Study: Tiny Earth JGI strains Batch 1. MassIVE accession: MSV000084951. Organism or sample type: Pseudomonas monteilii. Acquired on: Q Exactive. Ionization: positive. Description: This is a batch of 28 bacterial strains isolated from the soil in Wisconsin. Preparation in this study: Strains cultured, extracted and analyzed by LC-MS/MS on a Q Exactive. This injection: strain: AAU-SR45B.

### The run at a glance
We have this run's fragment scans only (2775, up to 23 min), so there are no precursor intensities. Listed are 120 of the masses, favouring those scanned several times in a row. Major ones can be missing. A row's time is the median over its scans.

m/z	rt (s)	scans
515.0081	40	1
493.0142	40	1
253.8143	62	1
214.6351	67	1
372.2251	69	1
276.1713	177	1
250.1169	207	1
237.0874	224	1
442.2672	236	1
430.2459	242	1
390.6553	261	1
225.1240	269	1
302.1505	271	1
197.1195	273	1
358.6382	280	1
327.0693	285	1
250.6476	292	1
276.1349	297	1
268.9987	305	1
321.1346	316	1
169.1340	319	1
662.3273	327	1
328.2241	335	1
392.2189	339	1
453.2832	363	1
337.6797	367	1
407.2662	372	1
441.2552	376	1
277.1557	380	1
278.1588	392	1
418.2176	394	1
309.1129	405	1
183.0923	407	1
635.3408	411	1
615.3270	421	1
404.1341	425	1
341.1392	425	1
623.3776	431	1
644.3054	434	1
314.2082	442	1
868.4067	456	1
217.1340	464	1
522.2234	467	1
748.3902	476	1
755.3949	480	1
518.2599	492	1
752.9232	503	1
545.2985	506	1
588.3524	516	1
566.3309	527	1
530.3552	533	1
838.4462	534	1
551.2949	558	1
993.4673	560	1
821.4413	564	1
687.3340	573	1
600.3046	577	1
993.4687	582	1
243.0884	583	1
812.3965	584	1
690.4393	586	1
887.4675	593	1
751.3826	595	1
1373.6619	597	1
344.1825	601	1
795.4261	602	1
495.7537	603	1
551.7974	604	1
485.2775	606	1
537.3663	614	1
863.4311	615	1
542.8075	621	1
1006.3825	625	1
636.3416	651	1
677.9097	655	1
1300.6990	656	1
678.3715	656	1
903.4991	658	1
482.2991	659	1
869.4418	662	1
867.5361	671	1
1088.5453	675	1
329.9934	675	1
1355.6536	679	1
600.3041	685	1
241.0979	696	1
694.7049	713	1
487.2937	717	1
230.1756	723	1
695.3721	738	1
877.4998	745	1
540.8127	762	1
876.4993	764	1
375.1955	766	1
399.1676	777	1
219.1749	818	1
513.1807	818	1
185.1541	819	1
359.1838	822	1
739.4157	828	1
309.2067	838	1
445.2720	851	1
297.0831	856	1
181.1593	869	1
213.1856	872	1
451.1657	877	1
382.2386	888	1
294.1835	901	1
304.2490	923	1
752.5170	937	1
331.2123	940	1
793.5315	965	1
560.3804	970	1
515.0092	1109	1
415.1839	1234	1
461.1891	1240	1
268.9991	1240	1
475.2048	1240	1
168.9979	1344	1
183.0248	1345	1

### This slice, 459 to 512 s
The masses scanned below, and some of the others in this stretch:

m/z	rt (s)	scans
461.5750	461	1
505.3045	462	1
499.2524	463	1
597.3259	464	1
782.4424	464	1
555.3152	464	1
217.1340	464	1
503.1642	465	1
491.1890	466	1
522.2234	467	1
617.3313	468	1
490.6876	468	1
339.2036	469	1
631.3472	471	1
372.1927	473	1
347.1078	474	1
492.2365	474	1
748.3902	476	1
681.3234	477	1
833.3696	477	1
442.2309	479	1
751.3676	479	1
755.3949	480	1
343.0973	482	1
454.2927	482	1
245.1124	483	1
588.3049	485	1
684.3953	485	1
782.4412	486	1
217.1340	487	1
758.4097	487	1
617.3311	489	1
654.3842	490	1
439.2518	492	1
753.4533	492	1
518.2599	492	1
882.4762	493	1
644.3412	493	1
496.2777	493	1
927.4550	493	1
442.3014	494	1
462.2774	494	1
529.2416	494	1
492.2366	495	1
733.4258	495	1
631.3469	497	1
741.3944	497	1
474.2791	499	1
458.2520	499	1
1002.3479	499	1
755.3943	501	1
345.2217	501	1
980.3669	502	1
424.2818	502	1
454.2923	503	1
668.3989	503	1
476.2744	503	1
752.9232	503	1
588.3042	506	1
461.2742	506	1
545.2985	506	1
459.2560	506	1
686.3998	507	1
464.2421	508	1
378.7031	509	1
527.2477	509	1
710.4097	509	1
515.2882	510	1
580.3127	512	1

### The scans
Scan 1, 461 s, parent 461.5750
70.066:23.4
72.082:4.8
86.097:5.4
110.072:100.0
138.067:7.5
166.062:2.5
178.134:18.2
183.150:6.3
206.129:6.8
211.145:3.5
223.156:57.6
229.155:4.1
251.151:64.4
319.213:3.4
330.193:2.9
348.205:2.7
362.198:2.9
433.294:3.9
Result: Fragments with one fitting formula: 138.067 C6H8N3O+, 110.072 C5H8N3+, 86.097 C5H12N+. Often a marker: 110.072 (histidine immonium); isomers are possible.

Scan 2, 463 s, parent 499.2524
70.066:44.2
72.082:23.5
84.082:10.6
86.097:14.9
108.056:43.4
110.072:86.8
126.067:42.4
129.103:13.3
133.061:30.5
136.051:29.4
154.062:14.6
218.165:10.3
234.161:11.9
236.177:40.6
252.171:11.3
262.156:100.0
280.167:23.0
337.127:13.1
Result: Ion formula probably C24H36N4NaO6+. Another ion of the same compound would help confirm this.
Assigned peaks: 70.066: C4H8N+; 72.082: C4H10N+; 84.082: C5H10N+; 86.097: C5H12N+; 108.056: C5H6N3+; 110.072: C5H8N3+; 126.067: C5H8N3O+; 129.103: C6H13N2O+; 133.061: C4H9N2O3+; 136.051: C6H6N3O+; 154.062: C6H8N3O2+; 218.165: C13H20N3+; 234.161: C13H20N3O+; 236.177: C13H22N3O+; 252.171: C13H22N3O2+; 262.156: C14H20N3O2+; 280.167: C14H22N3O3+

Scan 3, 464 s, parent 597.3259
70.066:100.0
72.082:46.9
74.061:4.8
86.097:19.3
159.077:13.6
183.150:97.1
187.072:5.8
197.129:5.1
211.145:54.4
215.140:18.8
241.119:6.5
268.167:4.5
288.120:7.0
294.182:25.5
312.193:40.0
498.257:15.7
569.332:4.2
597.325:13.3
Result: Ion C27H45N6O9+, likely [M+H]+ of C27H44N6O9; structure open.
Assigned peaks: 70.066: C4H8N+; 72.082: C4H10N+; 74.061: C3H8NO+; 86.097: C5H12N+; 159.077: C6H11N2O3+; 183.150: C10H19N2O+; 187.072: C7H11N2O4+; 197.129: C10H17N2O2+; 211.145: C11H19N2O2+; 215.140: C10H19N2O3+; 241.119: C11H17N2O4+; 268.167: C13H22N3O3+; 288.120: C11H18N3O6+; 294.182: C15H24N3O3+; 312.193: C15H26N3O4+; 498.257: C22H36N5O8+ loss of C5H9NO; 569.332: C26H45N6O8+ loss of CO; 597.325: precursor

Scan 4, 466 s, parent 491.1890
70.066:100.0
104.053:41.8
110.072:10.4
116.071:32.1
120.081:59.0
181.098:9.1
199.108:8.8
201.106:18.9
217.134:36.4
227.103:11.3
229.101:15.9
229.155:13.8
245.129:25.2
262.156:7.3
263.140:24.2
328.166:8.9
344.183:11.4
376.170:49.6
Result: Fragments with one fitting formula: 120.081 C8H10N+, 116.071 C5H10NO2+, 110.072 C5H8N3+. Often a marker: 120.081 (phenylalanine immonium); isomers are possible.

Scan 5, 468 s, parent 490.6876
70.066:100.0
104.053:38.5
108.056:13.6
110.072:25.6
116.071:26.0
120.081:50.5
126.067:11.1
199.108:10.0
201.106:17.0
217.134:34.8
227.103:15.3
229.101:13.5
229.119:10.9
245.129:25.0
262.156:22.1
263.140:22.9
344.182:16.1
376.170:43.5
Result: Fragments with one fitting formula: 126.067 C5H8N3O+, 120.081 C8H10N+, 116.071 C5H10NO2+, 110.072 C5H8N3+, 108.056 C5H6N3+. Often a marker: 120.081 (phenylalanine immonium), 110.072 (histidine immonium); isomers are possible.

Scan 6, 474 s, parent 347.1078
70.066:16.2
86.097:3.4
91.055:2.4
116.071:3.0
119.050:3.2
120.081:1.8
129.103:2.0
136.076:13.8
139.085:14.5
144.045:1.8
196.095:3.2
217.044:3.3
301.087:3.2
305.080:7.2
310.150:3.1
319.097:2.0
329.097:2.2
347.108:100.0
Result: Losses from the precursor: H2O to 329.097. Fragments with one fitting formula: 136.076 C8H10NO+, 129.103 C6H13N2O+, 120.081 C8H10N+, 116.071 C5H10NO2+, 91.055 C7H7+. Often a marker: 136.076 (tyrosine immonium); isomers are possible.

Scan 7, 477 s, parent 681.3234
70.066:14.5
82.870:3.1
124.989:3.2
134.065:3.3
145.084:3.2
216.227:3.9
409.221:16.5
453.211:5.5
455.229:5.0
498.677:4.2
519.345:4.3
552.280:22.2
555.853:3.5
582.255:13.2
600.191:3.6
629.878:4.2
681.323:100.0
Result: Ion C32H46N6NaO9+, likely [M+Na]+ of C32H46N6O9; structure open. Likely class: Carboxylic acids and derivatives.
Assigned peaks: 70.066: C4H8N+; 552.280: C27H39N5NaO6+; 582.255: C27H37N5NaO8+ loss of C5H9NO; 681.323: precursor
Structure candidates for C32H46N6O9 [M+Na]+, most likely first: 22% CC(NC(=O)C(N)C(C)C)C(=O)N1CCCC1C(=O)NC(Cc1ccccc1)C(=O)N1CCCC1C(=O)NC(CCC(=O)O)C(=O)O; 6% CC(NC(=O)C1CCCN1C(=O)C(N)C(C)C)C(=O)NC(Cc1ccccc1)C(=O)N1CCCC1C(=O)NC(CCC(=O)O)C(=O)O (in silico); 72% none of these

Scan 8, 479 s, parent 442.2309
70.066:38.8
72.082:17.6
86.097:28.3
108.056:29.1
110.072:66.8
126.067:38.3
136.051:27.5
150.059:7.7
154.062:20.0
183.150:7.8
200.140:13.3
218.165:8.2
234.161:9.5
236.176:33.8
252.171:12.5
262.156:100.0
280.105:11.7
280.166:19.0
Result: Ion formula probably C19H32N5O7+. This spectrum alone may not be enough to confirm it.
Assigned peaks: 70.066: C4H8N+; 72.082: C4H10N+; 86.097: C5H12N+; 108.056: C5H6N3+; 110.072: C5H8N3+; 126.067: C5H8N3O+; 136.051: C6H6N3O+; 154.062: C6H8N3O2+; 183.150: C10H19N2O+; 200.140: C9H18N3O2+; 218.165: C13H20N3+; 234.161: C13H20N3O+; 236.176: C13H22N3O+; 252.171: C13H22N3O2+; 262.156: C14H20N3O2+; 280.105: C11H14N5O4+; 280.166: C14H22N3O3+
Structure candidates for C19H31N5O7 [M+H]+, most likely first: 11% CC(NC(=O)C1CCCN1C(=O)CN)C(=O)N1CCCC1C(=O)NC(C(=O)O)C(C)O; 8% CC(N)C(=O)N1CCCC1C(=O)NCC(=O)N1CCCC1C(=O)NC(C(=O)O)C(C)O (in silico); 81% none of these

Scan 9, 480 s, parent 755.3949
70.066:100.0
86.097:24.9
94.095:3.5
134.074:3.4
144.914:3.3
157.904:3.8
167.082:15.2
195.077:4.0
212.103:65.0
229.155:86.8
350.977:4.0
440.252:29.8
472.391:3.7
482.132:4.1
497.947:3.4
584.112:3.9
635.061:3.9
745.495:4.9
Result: Ion C33H55N8O12+, likely [M+H]+ of C33H54N8O12; structure open. Likely class: Peptidomimetics.
Assigned peaks: 70.066: C4H8N+; 86.097: C5H12N+; 167.082: C8H11N2O2+; 195.077: C9H11N2O3+; 212.103: C9H14N3O3+; 229.155: C11H21N2O3+; 482.132: C21H24NO12+
Structure candidates for C33H54N8O12 [M+H]+, most likely first: 10% CCC(C)C(NC(=O)C1CCCN1C(=O)C(CC(N)=O)NC(=O)C1CCCN1C(=O)C(NC(=O)C(CC(=O)O)NC(=O)C(N)CO)C(C)CC)C(=O)O (in silico); 90% none of these

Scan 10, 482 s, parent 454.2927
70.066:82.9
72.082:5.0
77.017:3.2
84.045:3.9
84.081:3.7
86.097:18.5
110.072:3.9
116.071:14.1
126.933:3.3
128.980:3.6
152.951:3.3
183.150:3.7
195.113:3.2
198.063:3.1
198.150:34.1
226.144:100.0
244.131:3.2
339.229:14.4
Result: Ion C23H40N3O6+, likely [M+H]+ of C23H39N3O6; structure open.
Assigned peaks: 70.066: C4H8N+; 72.082: C4H10N+; 86.097: C5H12N+; 116.071: C5H10NO2+; 198.150: C11H20NO2+; 226.144: C12H20NO3+; 339.229: C18H31N2O4+

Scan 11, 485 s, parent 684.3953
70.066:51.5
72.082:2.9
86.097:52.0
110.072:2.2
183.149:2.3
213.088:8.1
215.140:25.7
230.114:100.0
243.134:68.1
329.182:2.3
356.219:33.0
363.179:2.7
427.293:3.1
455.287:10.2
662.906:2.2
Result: Ion C31H54N7O10+, likely [M+H]+ of C31H53N7O10; structure open. Likely class: Carboxylic acids and derivatives.
Assigned peaks: 70.066: C4H8N+; 86.097: C5H12N+; 213.088: C9H13N2O4+; 215.140: C10H19N2O3+; 230.114: C9H16N3O4+; 243.134: C11H19N2O4+; 356.219: C17H30N3O5+

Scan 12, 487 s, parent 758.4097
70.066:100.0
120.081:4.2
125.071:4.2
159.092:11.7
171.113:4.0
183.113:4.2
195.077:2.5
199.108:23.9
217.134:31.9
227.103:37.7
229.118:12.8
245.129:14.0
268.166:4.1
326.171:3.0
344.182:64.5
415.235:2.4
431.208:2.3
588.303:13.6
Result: Ion C37H56N7O10+, likely [M+H]+ of C37H55N7O10; structure open. Likely class: Carboxylic acids and derivatives.
Assigned peaks: 70.066: C4H8N+; 120.081: C8H10N+; 125.071: C6H9N2O+; 159.092: C10H11N2+; 183.113: C9H15N2O2+; 199.108: C9H15N2O3+; 217.134: C13H17N2O+; 227.103: C10H15N2O4+; 229.118: C10H17N2O4+; 245.129: C14H17N2O2+; 268.166: C13H22N3O3+; 344.182: C15H26N3O6+
Structure candidates for C37H55N7O10 [M+H]+, most likely first: 19% CC(NC(=O)C(N)C(C)C)C(=O)N1CCCC1C(=O)NC(Cc1ccccc1)C(=O)N1CCCC1C(=O)NC(CCC(=O)O)C(=O)NC(C(=O)O)C(C)C (in silico); 81% none of these

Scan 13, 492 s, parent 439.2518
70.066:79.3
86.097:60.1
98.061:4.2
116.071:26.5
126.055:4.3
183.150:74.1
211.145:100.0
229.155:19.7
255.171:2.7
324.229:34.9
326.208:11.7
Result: Fragments with one fitting formula: 116.071 C5H10NO2+, 86.097 C5H12N+. Often a marker: 86.097 (leucine or isoleucine immonium); isomers are possible.

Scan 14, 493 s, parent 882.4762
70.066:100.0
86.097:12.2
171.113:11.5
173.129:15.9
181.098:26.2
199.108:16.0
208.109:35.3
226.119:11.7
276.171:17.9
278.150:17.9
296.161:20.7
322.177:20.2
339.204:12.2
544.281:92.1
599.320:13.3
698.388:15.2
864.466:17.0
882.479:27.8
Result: Losses from the precursor: H2O to 864.466. Fragments with one fitting formula: 173.129 C8H17N2O2+, 171.113 C8H15N2O2+, 86.097 C5H12N+.

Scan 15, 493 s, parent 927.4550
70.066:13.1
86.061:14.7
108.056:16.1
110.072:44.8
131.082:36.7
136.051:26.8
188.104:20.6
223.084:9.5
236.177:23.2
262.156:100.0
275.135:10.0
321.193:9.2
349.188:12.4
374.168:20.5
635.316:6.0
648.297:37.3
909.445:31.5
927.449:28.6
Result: Losses from the precursor: H2O to 909.445. Fragments with one fitting formula: 131.082 C5H11N2O2+, 110.072 C5H8N3+, 108.056 C5H6N3+. Often a marker: 110.072 (histidine immonium); isomers are possible.

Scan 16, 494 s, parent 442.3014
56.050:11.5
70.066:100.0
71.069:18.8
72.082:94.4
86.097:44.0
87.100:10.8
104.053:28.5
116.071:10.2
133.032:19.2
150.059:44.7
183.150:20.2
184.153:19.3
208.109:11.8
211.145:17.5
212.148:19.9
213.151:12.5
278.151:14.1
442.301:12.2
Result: Fragments with one fitting formula: 116.071 C5H10NO2+, 86.097 C5H12N+. Often a marker: 86.097 (leucine or isoleucine immonium); isomers are possible.

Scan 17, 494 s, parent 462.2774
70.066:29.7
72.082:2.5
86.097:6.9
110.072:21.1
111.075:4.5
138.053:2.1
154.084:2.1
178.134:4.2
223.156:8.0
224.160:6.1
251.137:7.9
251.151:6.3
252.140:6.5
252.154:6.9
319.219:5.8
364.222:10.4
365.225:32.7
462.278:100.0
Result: Fragments with one fitting formula: 110.072 C5H8N3+, 86.097 C5H12N+. Often a marker: 110.072 (histidine immonium), 86.097 (leucine or isoleucine immonium); isomers are possible.

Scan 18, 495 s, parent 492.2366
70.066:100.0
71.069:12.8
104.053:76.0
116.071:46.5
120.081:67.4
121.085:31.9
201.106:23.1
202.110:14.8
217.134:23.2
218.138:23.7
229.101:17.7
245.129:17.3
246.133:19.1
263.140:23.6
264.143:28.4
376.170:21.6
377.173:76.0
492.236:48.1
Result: Fragments with one fitting formula: 120.081 C8H10N+, 116.071 C5H10NO2+. Often a marker: 120.081 (phenylalanine immonium); isomers are possible.

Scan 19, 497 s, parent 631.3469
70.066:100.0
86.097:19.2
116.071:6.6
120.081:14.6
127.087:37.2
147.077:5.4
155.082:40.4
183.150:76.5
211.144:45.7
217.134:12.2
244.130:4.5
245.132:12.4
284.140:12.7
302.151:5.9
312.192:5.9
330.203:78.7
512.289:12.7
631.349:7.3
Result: Ion C31H47N6O8+, likely [M+H]+ of C31H46N6O8; structure open. Likely class: Polypeptides.
Assigned peaks: 70.066: C4H8N+; 86.097: C5H12N+; 116.071: C5H10NO2+; 120.081: C8H10N+; 127.087: C6H11N2O+; 147.077: C5H11N2O3+; 155.082: C7H11N2O2+; 183.150: C10H19N2O+; 211.144: C11H19N2O2+; 217.134: C13H17N2O+; 244.130: C10H18N3O4+; 284.140: C16H18N3O2+; 302.151: C16H20N3O3+; 312.192: C15H26N3O4+; 330.203: C15H28N3O5+; 512.289: C27H38N5O5+; 631.349: precursor

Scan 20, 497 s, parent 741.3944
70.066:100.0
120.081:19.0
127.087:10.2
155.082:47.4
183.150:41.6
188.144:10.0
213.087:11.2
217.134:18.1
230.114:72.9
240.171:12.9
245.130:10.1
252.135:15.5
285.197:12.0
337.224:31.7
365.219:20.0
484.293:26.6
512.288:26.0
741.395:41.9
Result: Ion C36H53N8O9+, likely [M+H]+ of C36H52N8O9; structure open.
Assigned peaks: 70.066: C4H8N+; 120.081: C8H10N+; 127.087: C6H11N2O+; 155.082: C7H11N2O2+; 183.150: C10H19N2O+; 188.144: C13H18N+; 213.087: C9H13N2O4+; 217.134: C13H17N2O+; 230.114: C9H16N3O4+; 240.171: C12H22N3O2+; 245.130: C14H17N2O2+; 252.135: C12H18N3O3+; 285.197: C18H25N2O+; 337.224: C17H29N4O3+; 741.395: precursor
Structure candidates for C36H52N8O9 [M+H]+, most likely first: 39% CCC(C)C(NC(=O)C1CCCN1C(=O)CNC(=O)C1CCCN1C(=O)C(N)Cc1ccccc1)C(=O)N1CCCC1C(=O)NC(CC(N)=O)C(=O)O; 61% none of these

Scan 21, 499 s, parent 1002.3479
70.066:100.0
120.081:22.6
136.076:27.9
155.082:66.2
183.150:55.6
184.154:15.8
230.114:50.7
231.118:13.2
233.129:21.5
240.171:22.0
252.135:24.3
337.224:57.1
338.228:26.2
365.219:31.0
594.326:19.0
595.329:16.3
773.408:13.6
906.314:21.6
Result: Fragments with one fitting formula: 155.082 C7H11N2O2+, 136.076 C8H10NO+, 120.081 C8H10N+. Often a marker: 136.076 (tyrosine immonium), 120.081 (phenylalanine immonium); isomers are possible.

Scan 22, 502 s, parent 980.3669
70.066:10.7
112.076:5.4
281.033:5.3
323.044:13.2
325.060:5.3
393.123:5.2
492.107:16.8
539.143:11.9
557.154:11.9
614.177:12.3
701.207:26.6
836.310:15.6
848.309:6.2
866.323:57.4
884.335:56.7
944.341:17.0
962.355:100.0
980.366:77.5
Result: Losses from the precursor: H2O to 962.355. Fragments with one fitting formula: 112.076 C6H10NO+.

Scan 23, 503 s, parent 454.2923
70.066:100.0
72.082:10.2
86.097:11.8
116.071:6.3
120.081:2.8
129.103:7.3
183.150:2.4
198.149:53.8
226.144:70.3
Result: Composition C23H40N3O6+; not identified further.
Assigned peaks: 70.066: C4H8N+; 72.082: C4H10N+; 86.097: C5H12N+; 116.071: C5H10NO2+; 129.103: C6H13N2O+; 198.149: C11H20NO2+; 226.144: C12H20NO3+

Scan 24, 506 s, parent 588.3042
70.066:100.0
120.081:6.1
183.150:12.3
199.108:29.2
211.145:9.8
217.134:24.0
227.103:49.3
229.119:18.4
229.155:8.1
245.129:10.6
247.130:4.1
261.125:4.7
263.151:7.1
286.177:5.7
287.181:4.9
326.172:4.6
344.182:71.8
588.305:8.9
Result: Ion C29H42N5O8+, likely [M+H]+ of C29H41N5O8; structure open. Likely class: Polypeptides.
Assigned peaks: 70.066: C4H8N+; 120.081: C8H10N+; 183.150: C10H19N2O+; 199.108: C9H15N2O3+; 211.145: C11H19N2O2+; 217.134: C13H17N2O+; 227.103: C10H15N2O4+; 229.119: C10H17N2O4+; 229.155: C11H21N2O3+; 245.129: C14H17N2O2+; 247.130: C10H19N2O5+; 261.125: C14H17N2O3+; 286.177: C13H24N3O4+; 287.181: C22H23+; 326.172: C15H24N3O5+; 344.182: C15H26N3O6+; 588.305: precursor
Structure candidates for C29H41N5O8 [M+H]+, most likely first: 17% CC(C)C(NC(=O)C(CCC(=O)O)NC(=O)C1CCCN1C(=O)C(Cc1ccccc1)NC(=O)C1CCCN1)C(=O)O (in silico); 5% CC(C)C(NC(=O)C(CCC(=O)O)NC(=O)C1CCCN1C(=O)C1CCCN1C(=O)C(N)Cc1ccccc1)C(=O)O (in silico); 78% none of these

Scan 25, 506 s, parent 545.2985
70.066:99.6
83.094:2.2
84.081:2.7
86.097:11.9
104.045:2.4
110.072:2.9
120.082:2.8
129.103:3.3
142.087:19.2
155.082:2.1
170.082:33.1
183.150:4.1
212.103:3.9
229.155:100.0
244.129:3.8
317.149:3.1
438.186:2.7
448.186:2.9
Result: Ion C28H41N4O7+, likely [M+H]+ of C28H40N4O7; structure open.
Assigned peaks: 70.066: C4H8N+; 86.097: C5H12N+; 142.087: C7H12NO2+; 170.082: C8H12NO3+; 183.150: C10H19N2O+; 229.155: C11H21N2O3+
Structure candidates for C28H40N4O7 [M+H]+, most likely first: 7% CCC(C)C(NC(=O)C1CCCN1C(=O)C(Cc1ccccc1)NC(=O)C1CCCN1C(=O)C(C)O)C(=O)O (in silico); 3% CC(C)CC(NC(=O)C1CCCN1C(=O)C(Cc1ccccc1)NC(=O)C1CCCN1C(=O)C(C)O)C(=O)O (in silico); 90% none of these

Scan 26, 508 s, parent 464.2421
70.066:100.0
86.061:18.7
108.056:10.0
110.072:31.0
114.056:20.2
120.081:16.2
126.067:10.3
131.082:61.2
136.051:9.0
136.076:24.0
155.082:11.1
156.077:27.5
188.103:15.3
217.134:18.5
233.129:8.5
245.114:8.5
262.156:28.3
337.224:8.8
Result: Fragments with one fitting formula: 156.077 C6H10N3O2+, 155.082 C7H11N2O2+, 136.076 C8H10NO+, 131.082 C5H11N2O2+, 126.067 C5H8N3O+, 120.081 C8H10N+, 114.056 C5H8NO2+, 110.072 C5H8N3+, 108.056 C5H6N3+, 86.061 C4H8NO+. Often a marker: 136.076 (tyrosine immonium), 120.081 (phenylalanine immonium), 110.072 (histidine immonium); isomers are possible.

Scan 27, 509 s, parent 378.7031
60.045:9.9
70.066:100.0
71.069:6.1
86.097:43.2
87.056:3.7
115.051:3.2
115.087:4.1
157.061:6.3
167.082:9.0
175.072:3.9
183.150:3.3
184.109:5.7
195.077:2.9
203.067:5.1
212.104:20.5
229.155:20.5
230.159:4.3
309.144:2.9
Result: Fragments with one fitting formula: 167.082 C8H11N2O2+, 157.061 C6H9N2O3+, 86.097 C5H12N+. Often a marker: 86.097 (leucine or isoleucine immonium); isomers are possible.

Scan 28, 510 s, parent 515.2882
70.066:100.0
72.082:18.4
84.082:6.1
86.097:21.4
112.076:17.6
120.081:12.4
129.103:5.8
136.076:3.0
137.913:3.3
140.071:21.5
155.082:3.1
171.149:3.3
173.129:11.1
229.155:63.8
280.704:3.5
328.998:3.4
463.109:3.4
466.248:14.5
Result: Ion C27H39N4O6+, likely [M+H]+ of C27H38N4O6; structure open.
Assigned peaks: 70.066: C4H8N+; 72.082: C4H10N+; 84.082: C5H10N+; 86.097: C5H12N+; 112.076: C6H10NO+; 120.081: C8H10N+; 129.103: C6H13N2O+; 140.071: C7H10NO2+; 173.129: C8H17N2O2+; 229.155: C11H21N2O3+

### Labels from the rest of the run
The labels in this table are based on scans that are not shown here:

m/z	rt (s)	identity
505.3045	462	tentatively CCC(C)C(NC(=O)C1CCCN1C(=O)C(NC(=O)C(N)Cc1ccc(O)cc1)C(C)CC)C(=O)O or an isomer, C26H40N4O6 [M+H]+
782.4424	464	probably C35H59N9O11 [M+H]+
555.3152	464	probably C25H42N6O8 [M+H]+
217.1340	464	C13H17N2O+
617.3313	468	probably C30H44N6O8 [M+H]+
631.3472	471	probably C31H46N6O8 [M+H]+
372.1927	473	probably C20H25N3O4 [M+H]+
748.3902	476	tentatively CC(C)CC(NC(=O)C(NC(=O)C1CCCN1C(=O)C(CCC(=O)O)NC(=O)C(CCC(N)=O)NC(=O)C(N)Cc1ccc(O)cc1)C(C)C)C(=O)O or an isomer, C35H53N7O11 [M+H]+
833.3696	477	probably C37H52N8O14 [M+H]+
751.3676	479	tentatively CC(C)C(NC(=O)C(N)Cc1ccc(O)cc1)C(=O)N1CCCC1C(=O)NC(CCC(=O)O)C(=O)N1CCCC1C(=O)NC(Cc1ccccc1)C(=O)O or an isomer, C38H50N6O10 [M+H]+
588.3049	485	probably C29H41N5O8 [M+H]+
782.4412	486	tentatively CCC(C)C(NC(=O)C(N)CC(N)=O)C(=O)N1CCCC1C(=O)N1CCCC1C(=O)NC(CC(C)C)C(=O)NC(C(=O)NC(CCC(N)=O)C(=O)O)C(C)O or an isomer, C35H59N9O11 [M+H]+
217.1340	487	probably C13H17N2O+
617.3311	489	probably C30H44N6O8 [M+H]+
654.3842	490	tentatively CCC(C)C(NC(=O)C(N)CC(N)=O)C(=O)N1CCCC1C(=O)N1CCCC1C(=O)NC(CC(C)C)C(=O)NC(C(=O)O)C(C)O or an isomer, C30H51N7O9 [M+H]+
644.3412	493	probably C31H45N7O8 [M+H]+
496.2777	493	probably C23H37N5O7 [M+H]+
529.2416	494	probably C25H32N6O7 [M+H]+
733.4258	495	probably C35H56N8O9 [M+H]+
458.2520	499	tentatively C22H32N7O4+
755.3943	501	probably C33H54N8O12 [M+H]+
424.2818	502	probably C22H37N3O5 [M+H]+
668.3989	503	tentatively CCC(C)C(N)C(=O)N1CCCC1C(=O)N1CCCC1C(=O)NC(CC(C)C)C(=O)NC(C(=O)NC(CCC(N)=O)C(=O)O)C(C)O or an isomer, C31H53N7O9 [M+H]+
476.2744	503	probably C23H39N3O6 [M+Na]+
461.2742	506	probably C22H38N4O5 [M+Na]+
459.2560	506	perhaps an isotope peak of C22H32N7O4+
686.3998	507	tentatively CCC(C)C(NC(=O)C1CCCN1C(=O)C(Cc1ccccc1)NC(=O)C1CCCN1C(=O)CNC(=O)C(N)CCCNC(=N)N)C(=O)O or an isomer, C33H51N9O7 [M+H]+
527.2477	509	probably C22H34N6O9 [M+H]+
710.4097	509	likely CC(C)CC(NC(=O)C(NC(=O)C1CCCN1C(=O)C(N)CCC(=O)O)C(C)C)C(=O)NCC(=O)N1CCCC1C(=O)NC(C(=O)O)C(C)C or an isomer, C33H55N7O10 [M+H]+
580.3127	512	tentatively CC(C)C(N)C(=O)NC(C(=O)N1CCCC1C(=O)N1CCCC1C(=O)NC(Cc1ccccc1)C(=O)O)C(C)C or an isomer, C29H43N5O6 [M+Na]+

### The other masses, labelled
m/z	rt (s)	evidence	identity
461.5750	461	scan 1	unassigned
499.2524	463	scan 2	tentatively C24H36N4NaO6+
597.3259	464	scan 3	probably C27H44N6O9 [M+H]+
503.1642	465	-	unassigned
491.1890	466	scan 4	unassigned
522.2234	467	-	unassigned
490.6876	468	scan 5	unassigned
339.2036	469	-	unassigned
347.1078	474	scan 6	unassigned
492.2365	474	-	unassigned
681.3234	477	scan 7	probably C32H46N6O9 [M+Na]+
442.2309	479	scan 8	tentatively C19H32N5O7+
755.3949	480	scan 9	probably C33H54N8O12 [M+H]+
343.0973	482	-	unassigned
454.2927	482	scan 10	probably C23H39N3O6 [M+H]+
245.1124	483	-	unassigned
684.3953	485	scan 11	probably C31H53N7O10 [M+H]+
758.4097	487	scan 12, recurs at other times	probably C37H55N7O10 [M+H]+ (perhaps background, or a peak's tail)
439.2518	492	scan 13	unassigned
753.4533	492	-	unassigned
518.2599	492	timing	probably [M+Na]+ of the molecule that gives 496.2777 (C23H37N5O7)
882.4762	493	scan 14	unassigned
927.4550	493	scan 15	unassigned
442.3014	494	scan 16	unassigned
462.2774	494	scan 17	unassigned
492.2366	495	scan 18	unassigned
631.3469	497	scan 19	probably C31H46N6O8 [M+H]+
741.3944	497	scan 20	probably C36H52N8O9 [M+H]+
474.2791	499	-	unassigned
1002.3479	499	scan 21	unassigned
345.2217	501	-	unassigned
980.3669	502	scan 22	unassigned
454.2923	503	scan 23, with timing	probably [M+H]+ of the molecule that gives 476.2744 (C23H39N3O6)
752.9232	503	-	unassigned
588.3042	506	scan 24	probably C29H41N5O8 [M+H]+
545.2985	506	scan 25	probably C28H40N4O7 [M+H]+
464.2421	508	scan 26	unassigned
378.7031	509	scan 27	unassigned
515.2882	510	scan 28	probably C27H38N4O6 [M+H]+

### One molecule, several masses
- At 493 s, 2 masses probably come from one molecule, C23H37N5O7: 496.2777 [M+H]+ and 518.2599 [M+Na]+.
- At 503 s, 2 masses probably come from one molecule, C23H39N3O6: 476.2744 [M+Na]+ and 454.2923 [M+H]+.